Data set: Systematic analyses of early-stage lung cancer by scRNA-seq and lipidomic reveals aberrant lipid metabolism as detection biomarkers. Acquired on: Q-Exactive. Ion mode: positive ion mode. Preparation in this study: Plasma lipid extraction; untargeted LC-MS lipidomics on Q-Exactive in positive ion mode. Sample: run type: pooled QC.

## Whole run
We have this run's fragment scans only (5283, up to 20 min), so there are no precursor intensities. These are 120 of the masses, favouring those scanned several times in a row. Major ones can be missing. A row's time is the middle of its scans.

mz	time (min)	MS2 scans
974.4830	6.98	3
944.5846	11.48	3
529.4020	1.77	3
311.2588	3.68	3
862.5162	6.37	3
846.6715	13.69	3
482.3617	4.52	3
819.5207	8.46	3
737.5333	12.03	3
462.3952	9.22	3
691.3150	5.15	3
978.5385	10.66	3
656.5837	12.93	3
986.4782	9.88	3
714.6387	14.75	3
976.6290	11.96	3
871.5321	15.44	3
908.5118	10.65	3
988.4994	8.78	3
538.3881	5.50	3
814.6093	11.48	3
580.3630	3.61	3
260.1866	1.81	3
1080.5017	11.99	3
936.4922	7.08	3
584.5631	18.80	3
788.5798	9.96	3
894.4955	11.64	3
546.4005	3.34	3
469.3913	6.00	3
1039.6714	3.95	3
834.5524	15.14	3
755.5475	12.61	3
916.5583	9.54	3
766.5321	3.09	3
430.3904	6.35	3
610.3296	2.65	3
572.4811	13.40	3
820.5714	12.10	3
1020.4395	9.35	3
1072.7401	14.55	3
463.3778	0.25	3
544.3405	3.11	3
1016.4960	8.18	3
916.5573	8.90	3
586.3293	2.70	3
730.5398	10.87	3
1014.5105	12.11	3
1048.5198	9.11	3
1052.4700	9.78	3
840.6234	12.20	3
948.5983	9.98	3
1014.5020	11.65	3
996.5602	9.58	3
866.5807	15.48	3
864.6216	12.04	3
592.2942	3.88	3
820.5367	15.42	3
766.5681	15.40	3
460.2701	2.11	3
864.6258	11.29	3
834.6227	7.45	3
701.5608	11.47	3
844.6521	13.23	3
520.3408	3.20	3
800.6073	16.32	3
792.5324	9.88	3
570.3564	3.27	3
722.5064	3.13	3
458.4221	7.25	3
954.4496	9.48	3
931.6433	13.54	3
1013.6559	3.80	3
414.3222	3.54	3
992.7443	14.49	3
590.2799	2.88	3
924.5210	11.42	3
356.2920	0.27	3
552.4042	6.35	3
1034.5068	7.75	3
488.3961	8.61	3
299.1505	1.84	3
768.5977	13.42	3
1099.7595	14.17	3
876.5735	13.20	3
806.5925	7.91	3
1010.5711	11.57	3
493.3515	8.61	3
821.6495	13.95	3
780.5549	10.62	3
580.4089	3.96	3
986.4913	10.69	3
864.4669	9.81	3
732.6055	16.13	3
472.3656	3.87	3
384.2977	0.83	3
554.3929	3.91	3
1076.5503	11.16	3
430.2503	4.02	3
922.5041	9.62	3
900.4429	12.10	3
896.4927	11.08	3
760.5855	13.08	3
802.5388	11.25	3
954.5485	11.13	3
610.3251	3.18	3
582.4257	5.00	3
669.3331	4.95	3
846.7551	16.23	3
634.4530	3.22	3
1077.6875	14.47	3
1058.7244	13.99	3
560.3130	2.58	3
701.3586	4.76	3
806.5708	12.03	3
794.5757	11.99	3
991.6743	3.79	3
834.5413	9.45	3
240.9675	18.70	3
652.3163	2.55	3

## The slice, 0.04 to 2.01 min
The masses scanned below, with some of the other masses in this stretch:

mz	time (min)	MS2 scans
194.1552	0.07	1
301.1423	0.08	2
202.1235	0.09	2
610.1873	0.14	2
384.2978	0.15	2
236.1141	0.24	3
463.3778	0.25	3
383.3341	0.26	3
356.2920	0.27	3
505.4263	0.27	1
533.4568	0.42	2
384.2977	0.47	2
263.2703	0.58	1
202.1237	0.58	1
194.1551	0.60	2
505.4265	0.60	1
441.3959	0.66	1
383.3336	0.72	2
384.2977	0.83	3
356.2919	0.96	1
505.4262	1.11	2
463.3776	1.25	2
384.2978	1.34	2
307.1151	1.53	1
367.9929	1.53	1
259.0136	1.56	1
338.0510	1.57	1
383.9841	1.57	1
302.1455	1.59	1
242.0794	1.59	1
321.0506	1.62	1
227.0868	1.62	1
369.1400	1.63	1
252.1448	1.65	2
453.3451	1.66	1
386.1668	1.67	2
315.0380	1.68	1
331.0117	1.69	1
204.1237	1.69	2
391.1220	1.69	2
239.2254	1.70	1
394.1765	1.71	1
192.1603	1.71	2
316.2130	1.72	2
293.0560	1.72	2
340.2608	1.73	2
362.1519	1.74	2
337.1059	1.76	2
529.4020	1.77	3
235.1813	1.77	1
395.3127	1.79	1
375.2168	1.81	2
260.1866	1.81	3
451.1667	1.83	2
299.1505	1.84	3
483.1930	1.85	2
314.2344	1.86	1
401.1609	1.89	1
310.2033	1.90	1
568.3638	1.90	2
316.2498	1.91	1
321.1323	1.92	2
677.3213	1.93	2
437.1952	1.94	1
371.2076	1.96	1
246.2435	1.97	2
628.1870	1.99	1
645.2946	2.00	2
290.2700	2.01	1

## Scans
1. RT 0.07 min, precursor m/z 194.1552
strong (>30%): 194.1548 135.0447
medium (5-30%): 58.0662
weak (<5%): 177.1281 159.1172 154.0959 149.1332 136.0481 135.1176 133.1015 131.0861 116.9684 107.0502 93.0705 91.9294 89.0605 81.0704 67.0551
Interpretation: C12H20NO+; most likely C12H19NO as [M+H]+. No structure assigned.

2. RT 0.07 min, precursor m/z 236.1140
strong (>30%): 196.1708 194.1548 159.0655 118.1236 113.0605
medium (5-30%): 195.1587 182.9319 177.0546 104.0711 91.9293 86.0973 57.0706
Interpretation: Ion formula probably C9H18NO6+. (p = 0.72).
Annotated peaks:
- 159.0655 C7H11O4+ loss of C2H7NO2
- 113.0605 C6H9O2+
- 57.0706 C4H9+

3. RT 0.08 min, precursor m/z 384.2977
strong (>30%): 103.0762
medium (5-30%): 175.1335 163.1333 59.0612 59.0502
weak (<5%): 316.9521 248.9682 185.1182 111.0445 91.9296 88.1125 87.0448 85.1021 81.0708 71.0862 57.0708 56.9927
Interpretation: C18H42NO7+; most likely C18H38O7 as [M+NH4]+. No structure assigned. (p = 0.82). Likely class: Organooxygen compounds. A better scan would help confirm this.
Possible structures for C18H38O7 [M+NH4]+ (probability):
- CCCCOCCOCCOCOCOCCOCCOCCCC (in silico) (17%)
- something else (83%)
Annotated peaks:
- 185.1182 C10H17O3+
- 175.1335 C9H19O3+
- 163.1333 C8H19O3+
- 111.0445 C6H7O2+
- 103.0762 C5H11O2+
- 87.0448 C4H7O2+
- 81.0708 C6H9+
- 59.0502 C3H7O+
- 57.0708 C4H9+

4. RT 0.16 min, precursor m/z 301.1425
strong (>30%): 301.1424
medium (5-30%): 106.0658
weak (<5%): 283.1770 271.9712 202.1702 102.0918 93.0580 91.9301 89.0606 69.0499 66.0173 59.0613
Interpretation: Low-mass fragments fit 106.0658 C7H8N+, 89.0606 C4H9O2+, 59.0613 C2H7N2+. Possible markers: 89.0606 (polyethylene glycol unit).

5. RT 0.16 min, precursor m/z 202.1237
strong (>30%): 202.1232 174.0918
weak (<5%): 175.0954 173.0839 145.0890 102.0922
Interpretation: Tentatively 6-ethoxy-2,4-dimethylquinoline, CCOc1ccc2nc(C)cc(C)c2c1 (C13H15NO, [M+H]+). (p = 0.67). Likely class: Quinolines and derivatives.
Possible structures for C13H15NO [M+H]+ (probability):
- 6-ethoxy-2,4-dimethylquinoline, CCOc1ccc2nc(C)cc(C)c2c1 (67%)
- something else (33%)
Annotated peaks:
- 202.1232 C13H16NO+ precursor
- 174.0918 C11H12NO+ loss of C2H4

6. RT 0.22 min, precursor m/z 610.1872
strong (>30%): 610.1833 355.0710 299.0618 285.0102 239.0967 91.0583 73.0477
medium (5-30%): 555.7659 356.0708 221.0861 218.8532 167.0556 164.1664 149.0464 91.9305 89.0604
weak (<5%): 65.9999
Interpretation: Likely siloxane background ion. (p = 0.95)

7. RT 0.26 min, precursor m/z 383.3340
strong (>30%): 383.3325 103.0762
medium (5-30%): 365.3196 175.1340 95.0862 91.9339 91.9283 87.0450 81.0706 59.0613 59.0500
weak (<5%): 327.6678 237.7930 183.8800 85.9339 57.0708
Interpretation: Ion formula probably C27H43O+. This spectrum alone may not be enough to confirm it.

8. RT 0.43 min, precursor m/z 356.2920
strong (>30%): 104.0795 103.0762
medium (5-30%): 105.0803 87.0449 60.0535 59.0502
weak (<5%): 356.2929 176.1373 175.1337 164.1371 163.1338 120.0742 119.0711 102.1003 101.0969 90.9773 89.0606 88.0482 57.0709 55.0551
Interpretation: C17H40NO6+; most likely C17H36O6 as [M+NH4]+. No structure assigned. What was isolated is the M+2 isotope of that ion. (p = 0.74)

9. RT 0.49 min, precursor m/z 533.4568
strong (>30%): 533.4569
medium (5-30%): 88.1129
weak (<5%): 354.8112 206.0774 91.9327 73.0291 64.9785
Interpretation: The ion is C32H62NaO4+. This ion alone may not settle the call.

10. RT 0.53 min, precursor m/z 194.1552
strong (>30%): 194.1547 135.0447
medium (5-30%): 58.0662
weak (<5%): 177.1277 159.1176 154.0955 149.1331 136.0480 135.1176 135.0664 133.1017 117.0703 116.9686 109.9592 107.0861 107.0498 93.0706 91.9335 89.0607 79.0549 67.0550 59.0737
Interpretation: C12H20NO+; most likely C12H19NO as [M+H]+. No structure assigned.

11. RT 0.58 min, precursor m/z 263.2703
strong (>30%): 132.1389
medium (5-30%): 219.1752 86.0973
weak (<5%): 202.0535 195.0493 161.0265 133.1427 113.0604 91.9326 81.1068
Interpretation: Ion formula probably C14H35N2O2+. (p = 0.78).
Annotated peaks:
- 132.1389 C7H18NO+
- 86.0973 C5H12N+

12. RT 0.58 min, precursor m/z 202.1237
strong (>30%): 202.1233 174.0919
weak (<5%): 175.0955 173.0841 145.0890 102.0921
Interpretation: Tentatively 6-ethoxy-2,4-dimethylquinoline, CCOc1ccc2nc(C)cc(C)c2c1 (C13H15NO, [M+H]+). (p = 0.67). Likely class: Quinolines and derivatives.
Possible structures for C13H15NO [M+H]+ (probability):
- 6-ethoxy-2,4-dimethylquinoline, CCOc1ccc2nc(C)cc(C)c2c1 (67%)
- something else (33%)
Annotated peaks:
- 202.1233 C13H16NO+ precursor
- 174.0919 C11H12NO+ loss of C2H4

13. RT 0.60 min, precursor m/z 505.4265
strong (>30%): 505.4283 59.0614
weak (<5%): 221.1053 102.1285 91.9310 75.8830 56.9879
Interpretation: Ion formula probably C30H58NaO4+. This ion alone may not settle the call. Some main peaks are unassigned, so the spectrum may be mixed.

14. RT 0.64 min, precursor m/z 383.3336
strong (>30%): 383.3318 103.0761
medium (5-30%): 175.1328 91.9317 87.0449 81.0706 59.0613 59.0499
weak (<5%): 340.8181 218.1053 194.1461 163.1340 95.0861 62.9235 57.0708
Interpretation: Ion formula probably C27H43O+. This spectrum alone may not be enough to confirm it.

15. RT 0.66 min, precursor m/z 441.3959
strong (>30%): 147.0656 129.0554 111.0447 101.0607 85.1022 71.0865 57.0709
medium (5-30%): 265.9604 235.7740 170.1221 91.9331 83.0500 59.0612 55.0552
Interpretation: C27H53O4+; most likely C27H52O4 as [M+H]+. No structure assigned. (p = 0.88). Likely class: Fatty Acyls.
Possible structures for C27H52O4 [M+H]+ (probability):
- CCCCCCCCCCCCCOC(=O)CCCCC(=O)OCCCCCCCC (in silico) (14%)
- something else (86%)
Annotated peaks:
- 147.0656 C6H11O4+
- 129.0554 C6H9O3+
- 111.0447 C6H7O2+
- 101.0607 C5H9O2+
- 85.1022 C6H13+
- 83.0500 C5H7O+
- 71.0865 C5H11+
- 57.0709 C4H9+
- 55.0552 C4H7+

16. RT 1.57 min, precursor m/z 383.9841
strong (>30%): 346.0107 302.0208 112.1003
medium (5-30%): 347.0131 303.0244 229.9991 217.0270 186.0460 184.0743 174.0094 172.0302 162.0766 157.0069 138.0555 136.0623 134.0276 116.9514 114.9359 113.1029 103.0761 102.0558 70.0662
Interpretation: Low-mass fragments fit 102.0558 C4H8NO2+, 70.0662 C4H8N+. Possible markers: 70.0662 (proline immonium).

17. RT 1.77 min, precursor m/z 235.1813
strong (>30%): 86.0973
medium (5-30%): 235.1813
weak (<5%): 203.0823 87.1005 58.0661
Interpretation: C14H23N2O+; most likely C14H22N2O as [M+H]+. No structure assigned. (p = 0.98). Likely class: Benzene and substituted derivatives.
Annotated peaks:
- 235.1813 C14H23N2O+ precursor
- 86.0973 C5H12N+

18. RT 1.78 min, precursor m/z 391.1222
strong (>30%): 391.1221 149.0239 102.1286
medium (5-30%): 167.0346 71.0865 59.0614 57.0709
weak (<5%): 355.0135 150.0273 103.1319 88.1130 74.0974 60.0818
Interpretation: C14H24NaO11+; most likely C14H24O11 as [M+Na]+. No structure assigned. This ion alone may not settle the call. (p = 0.92).
Annotated peaks:
- 391.1221 C14H24NaO11+ precursor
- 167.0346 C8H7O4+
- 149.0239 C8H5O3+
- 71.0865 C5H11+
- 57.0709 C4H9+

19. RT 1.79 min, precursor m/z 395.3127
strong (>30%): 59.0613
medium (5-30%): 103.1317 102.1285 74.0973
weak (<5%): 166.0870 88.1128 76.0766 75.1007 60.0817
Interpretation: The ion is C19H43N2O6+. This ion alone may not settle the call. (p = 0.94).
Annotated peaks:
- 102.1285 C6H16N+
- 74.0973 C4H12N+
- 59.0613 C2H7N2+

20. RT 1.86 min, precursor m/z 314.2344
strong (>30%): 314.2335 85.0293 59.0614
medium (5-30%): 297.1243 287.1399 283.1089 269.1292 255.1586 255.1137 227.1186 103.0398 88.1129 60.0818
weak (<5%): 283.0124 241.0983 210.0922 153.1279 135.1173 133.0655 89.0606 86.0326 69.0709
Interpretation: [M+H]+ of CAR 10:1, C17H31NO4 (rule-based lipid annotation).
Annotated peaks:
- 314.2335 C17H32NO4+ precursor
- 103.0398 C4H7O3+
- 88.1129 C5H14N+
- 85.0293 C4H5O2+
- 60.0818 C3H10N+

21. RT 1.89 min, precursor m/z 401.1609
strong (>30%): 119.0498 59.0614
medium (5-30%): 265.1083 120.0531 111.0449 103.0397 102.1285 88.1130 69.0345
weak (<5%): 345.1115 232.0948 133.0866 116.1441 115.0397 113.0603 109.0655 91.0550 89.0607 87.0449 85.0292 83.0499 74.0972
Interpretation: C22H25O7+; most likely C22H24O7 as [M+H]+. No structure assigned. (p = 0.91). Likely class: Benzene and substituted derivatives.
Possible structures for C22H24O7 [M+H]+ (probability):
- Cc1ccc(C(=O)OCC2OC(O)C(C)(O)C2OC(=O)c2ccc(C)cc2)cc1 (28%)
- something else (72%)
Annotated peaks:
- 265.1083 C14H17O5+
- 119.0498 C8H7O+
- 111.0449 C6H7O2+
- 103.0397 C4H7O3+
- 91.0550 C7H7+
- 89.0607 C4H9O2+
- 69.0345 C4H5O+

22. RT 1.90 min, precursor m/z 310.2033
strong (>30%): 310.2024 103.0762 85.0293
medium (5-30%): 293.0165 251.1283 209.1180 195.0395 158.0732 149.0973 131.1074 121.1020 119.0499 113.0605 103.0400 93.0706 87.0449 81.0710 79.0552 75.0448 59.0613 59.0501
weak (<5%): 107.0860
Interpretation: acylcarnitine; CAR 10:3; C17H27NO4; [M+H]+.
Annotated peaks:
- 310.2024 C17H28NO4+ precursor
- 251.1283 C14H19O4+ loss of C3H9N
- 209.1180 C12H17O3+
- 149.0973 C10H13O+
- 131.1074 C7H15O2+
- 121.1020 C9H13+
- 119.0499 C8H7O+
- 113.0605 C6H9O2+
- 107.0860 C8H11+
- 103.0762 C5H11O2+
- 103.0400 C4H7O3+
- 93.0706 C7H9+
- 87.0449 C4H7O2+
- 85.0293 C4H5O2+
- 81.0710 C6H9+
- 79.0552 C6H7+
- 75.0448 C3H7O2+
- 59.0501 C3H7O+

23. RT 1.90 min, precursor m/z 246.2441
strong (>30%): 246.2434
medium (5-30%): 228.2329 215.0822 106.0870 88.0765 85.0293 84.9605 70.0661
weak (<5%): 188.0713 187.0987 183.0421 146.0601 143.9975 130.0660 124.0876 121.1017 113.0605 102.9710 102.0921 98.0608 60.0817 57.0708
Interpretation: The ion is C14H32NO2+. (p = 0.99).
Annotated peaks:
- 246.2434 C14H32NO2+ precursor
- 228.2329 C14H30NO+ loss of H2O
- 121.1017 C9H13+
- 57.0708 C4H9+

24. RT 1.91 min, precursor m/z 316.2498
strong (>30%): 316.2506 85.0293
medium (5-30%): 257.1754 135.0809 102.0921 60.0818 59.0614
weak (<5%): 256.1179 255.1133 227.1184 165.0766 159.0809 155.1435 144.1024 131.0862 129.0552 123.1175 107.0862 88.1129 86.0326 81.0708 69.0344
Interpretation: Fragments are those of a acylcarnitine. Mass fits CAR 10:0, C17H33NO4, as [M+H]+.
Annotated peaks:
- 316.2506 C17H34NO4+ precursor
- 257.1754 C14H25O4+ loss of C3H9N
- 159.0809 C11H11O+
- 135.0809 C9H11O+
- 102.0921 C5H12NO+
- 85.0293 C4H5O2+
- 60.0818 C3H10N+

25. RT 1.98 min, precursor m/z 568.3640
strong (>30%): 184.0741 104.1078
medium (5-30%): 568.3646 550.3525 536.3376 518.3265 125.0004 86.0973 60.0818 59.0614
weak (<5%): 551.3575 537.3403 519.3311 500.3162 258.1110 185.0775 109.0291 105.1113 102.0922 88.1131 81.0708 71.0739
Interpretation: C27H55NO9P+; most likely C27H54NO9P as [M+H]+. No structure assigned. (p = 0.99). Likely class: Glycerophospholipids.
Possible structures for C27H54NO9P [M+H]+ (probability):
- COC(=O)CCCCCCCCCCCCCCCCC(=O)OCC(O)COP(=O)([O-])OCC[N+](C)(C)C (in silico) (14%)
- something else (86%)
Annotated peaks:
- 568.3646 C27H55NO9P+ precursor
- 550.3525 C27H53NO8P+ loss of H2O
- 536.3376 C26H51NO8P+ loss of CH4O
- 518.3265 C26H49NO7P+
- 125.0004 C2H6O4P+
- 104.1078 C5H14NO+
- 86.0973 C5H12N+
- 60.0818 C3H10N+

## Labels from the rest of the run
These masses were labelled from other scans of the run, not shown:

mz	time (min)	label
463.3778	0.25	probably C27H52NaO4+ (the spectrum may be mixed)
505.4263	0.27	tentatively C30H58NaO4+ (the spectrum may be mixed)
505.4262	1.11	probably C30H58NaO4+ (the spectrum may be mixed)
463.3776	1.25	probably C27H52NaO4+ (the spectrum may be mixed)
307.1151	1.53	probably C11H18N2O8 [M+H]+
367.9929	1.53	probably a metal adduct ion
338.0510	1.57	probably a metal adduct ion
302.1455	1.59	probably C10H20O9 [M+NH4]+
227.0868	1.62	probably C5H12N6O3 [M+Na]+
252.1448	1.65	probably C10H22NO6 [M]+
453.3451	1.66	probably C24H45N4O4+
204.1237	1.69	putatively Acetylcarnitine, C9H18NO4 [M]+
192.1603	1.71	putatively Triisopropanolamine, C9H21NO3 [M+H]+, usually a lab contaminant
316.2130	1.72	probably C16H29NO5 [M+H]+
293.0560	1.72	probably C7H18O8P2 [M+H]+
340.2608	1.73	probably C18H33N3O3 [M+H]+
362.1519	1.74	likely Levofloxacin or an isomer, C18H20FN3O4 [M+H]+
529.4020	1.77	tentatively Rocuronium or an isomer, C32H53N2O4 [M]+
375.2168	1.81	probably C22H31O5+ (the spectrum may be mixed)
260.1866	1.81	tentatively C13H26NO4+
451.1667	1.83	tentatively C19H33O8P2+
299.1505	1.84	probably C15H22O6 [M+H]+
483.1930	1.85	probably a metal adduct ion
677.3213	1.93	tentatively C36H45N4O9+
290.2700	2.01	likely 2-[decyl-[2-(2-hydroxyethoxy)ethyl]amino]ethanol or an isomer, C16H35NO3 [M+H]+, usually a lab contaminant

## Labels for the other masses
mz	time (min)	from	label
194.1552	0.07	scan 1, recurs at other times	probably C12H19NO [M+H]+ (perhaps background, or a peak's tail)
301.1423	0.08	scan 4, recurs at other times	unlabelled (perhaps background, or a peak's tail)
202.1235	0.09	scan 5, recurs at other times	tentatively 6-ethoxy-2,4-dimethylquinoline, C13H15NO [M+H]+ (perhaps background, or a peak's tail)
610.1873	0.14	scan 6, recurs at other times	probably a siloxane background ion (perhaps background, or a peak's tail)
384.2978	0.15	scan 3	probably C18H38O7 [M+NH4]+
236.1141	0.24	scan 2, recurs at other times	tentatively C9H18NO6+ (perhaps background, or a peak's tail)
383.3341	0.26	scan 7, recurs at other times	tentatively C27H43O+ (perhaps background, or a peak's tail)
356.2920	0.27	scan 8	perhaps an isotope peak of C17H40NO6+
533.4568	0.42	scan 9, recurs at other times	probably C32H62NaO4+ (perhaps background, or a peak's tail)
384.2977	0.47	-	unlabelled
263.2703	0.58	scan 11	tentatively C14H35N2O2+
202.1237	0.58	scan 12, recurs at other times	tentatively 6-ethoxy-2,4-dimethylquinoline, C13H15NO [M+H]+ (perhaps background, or a peak's tail)
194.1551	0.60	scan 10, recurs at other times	probably C12H19NO [M+H]+ (perhaps background, or a peak's tail)
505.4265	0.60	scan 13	tentatively C30H58NaO4+ (the spectrum may be mixed)
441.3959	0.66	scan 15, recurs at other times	probably C27H52O4 [M+H]+ (perhaps background, or a peak's tail)
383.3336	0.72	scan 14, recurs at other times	tentatively C27H43O+ (perhaps background, or a peak's tail)
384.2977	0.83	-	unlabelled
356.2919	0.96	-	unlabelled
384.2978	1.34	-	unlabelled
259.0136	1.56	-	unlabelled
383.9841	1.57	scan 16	unlabelled
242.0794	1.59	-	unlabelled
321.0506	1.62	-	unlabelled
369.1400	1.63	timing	probably [M+H]+ of the molecule that gives 391.1220 (C14H24O11)
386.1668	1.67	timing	probably [M+NH4]+ of the molecule that gives 391.1220 (C14H24O11)
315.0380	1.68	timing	probably [M+Na]+ of the molecule that gives 293.0560 (C7H18O8P2)
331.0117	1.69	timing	probably [M+K]+ of the molecule that gives 293.0560 (C7H18O8P2)
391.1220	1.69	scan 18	probably C14H24O11 [M+Na]+
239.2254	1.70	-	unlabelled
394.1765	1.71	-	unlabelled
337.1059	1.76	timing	probably [M+K]+ of the molecule that gives 299.1505 (C15H22O6)
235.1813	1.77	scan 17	probably C14H22N2O [M+H]+
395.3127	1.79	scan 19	probably C19H43N2O6+
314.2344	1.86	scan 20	CAR 10:1, C17H31NO4 [M+H]+
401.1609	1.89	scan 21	probably C22H24O7 [M+H]+
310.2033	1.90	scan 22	CAR 10:3, C17H27NO4 [M+H]+
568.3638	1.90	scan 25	probably C27H54NO9P [M+H]+
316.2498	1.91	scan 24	CAR 10:0, C17H33NO4 [M+H]+
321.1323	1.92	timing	probably [M+Na]+ of the molecule that gives 299.1505 (C15H22O6)
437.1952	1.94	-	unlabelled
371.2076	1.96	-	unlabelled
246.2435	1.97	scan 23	C14H32NO2+
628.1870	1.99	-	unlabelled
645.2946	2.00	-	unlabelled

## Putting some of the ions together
- At 1.69 min, 3 masses probably come from one molecule, C14H24O11: 391.1220 [M+Na]+, 369.1400 [M+H]+ and 386.1668 [M+NH4]+.
- At 1.72 min, 3 masses probably come from one molecule, C7H18O8P2: 293.0560 [M+H]+, 315.0380 [M+Na]+ and 331.0117 [M+K]+.
- At 1.84 min, 3 masses probably come from one molecule, C15H22O6: 299.1505 [M+H]+, 321.1323 [M+Na]+ and 337.1059 [M+K]+.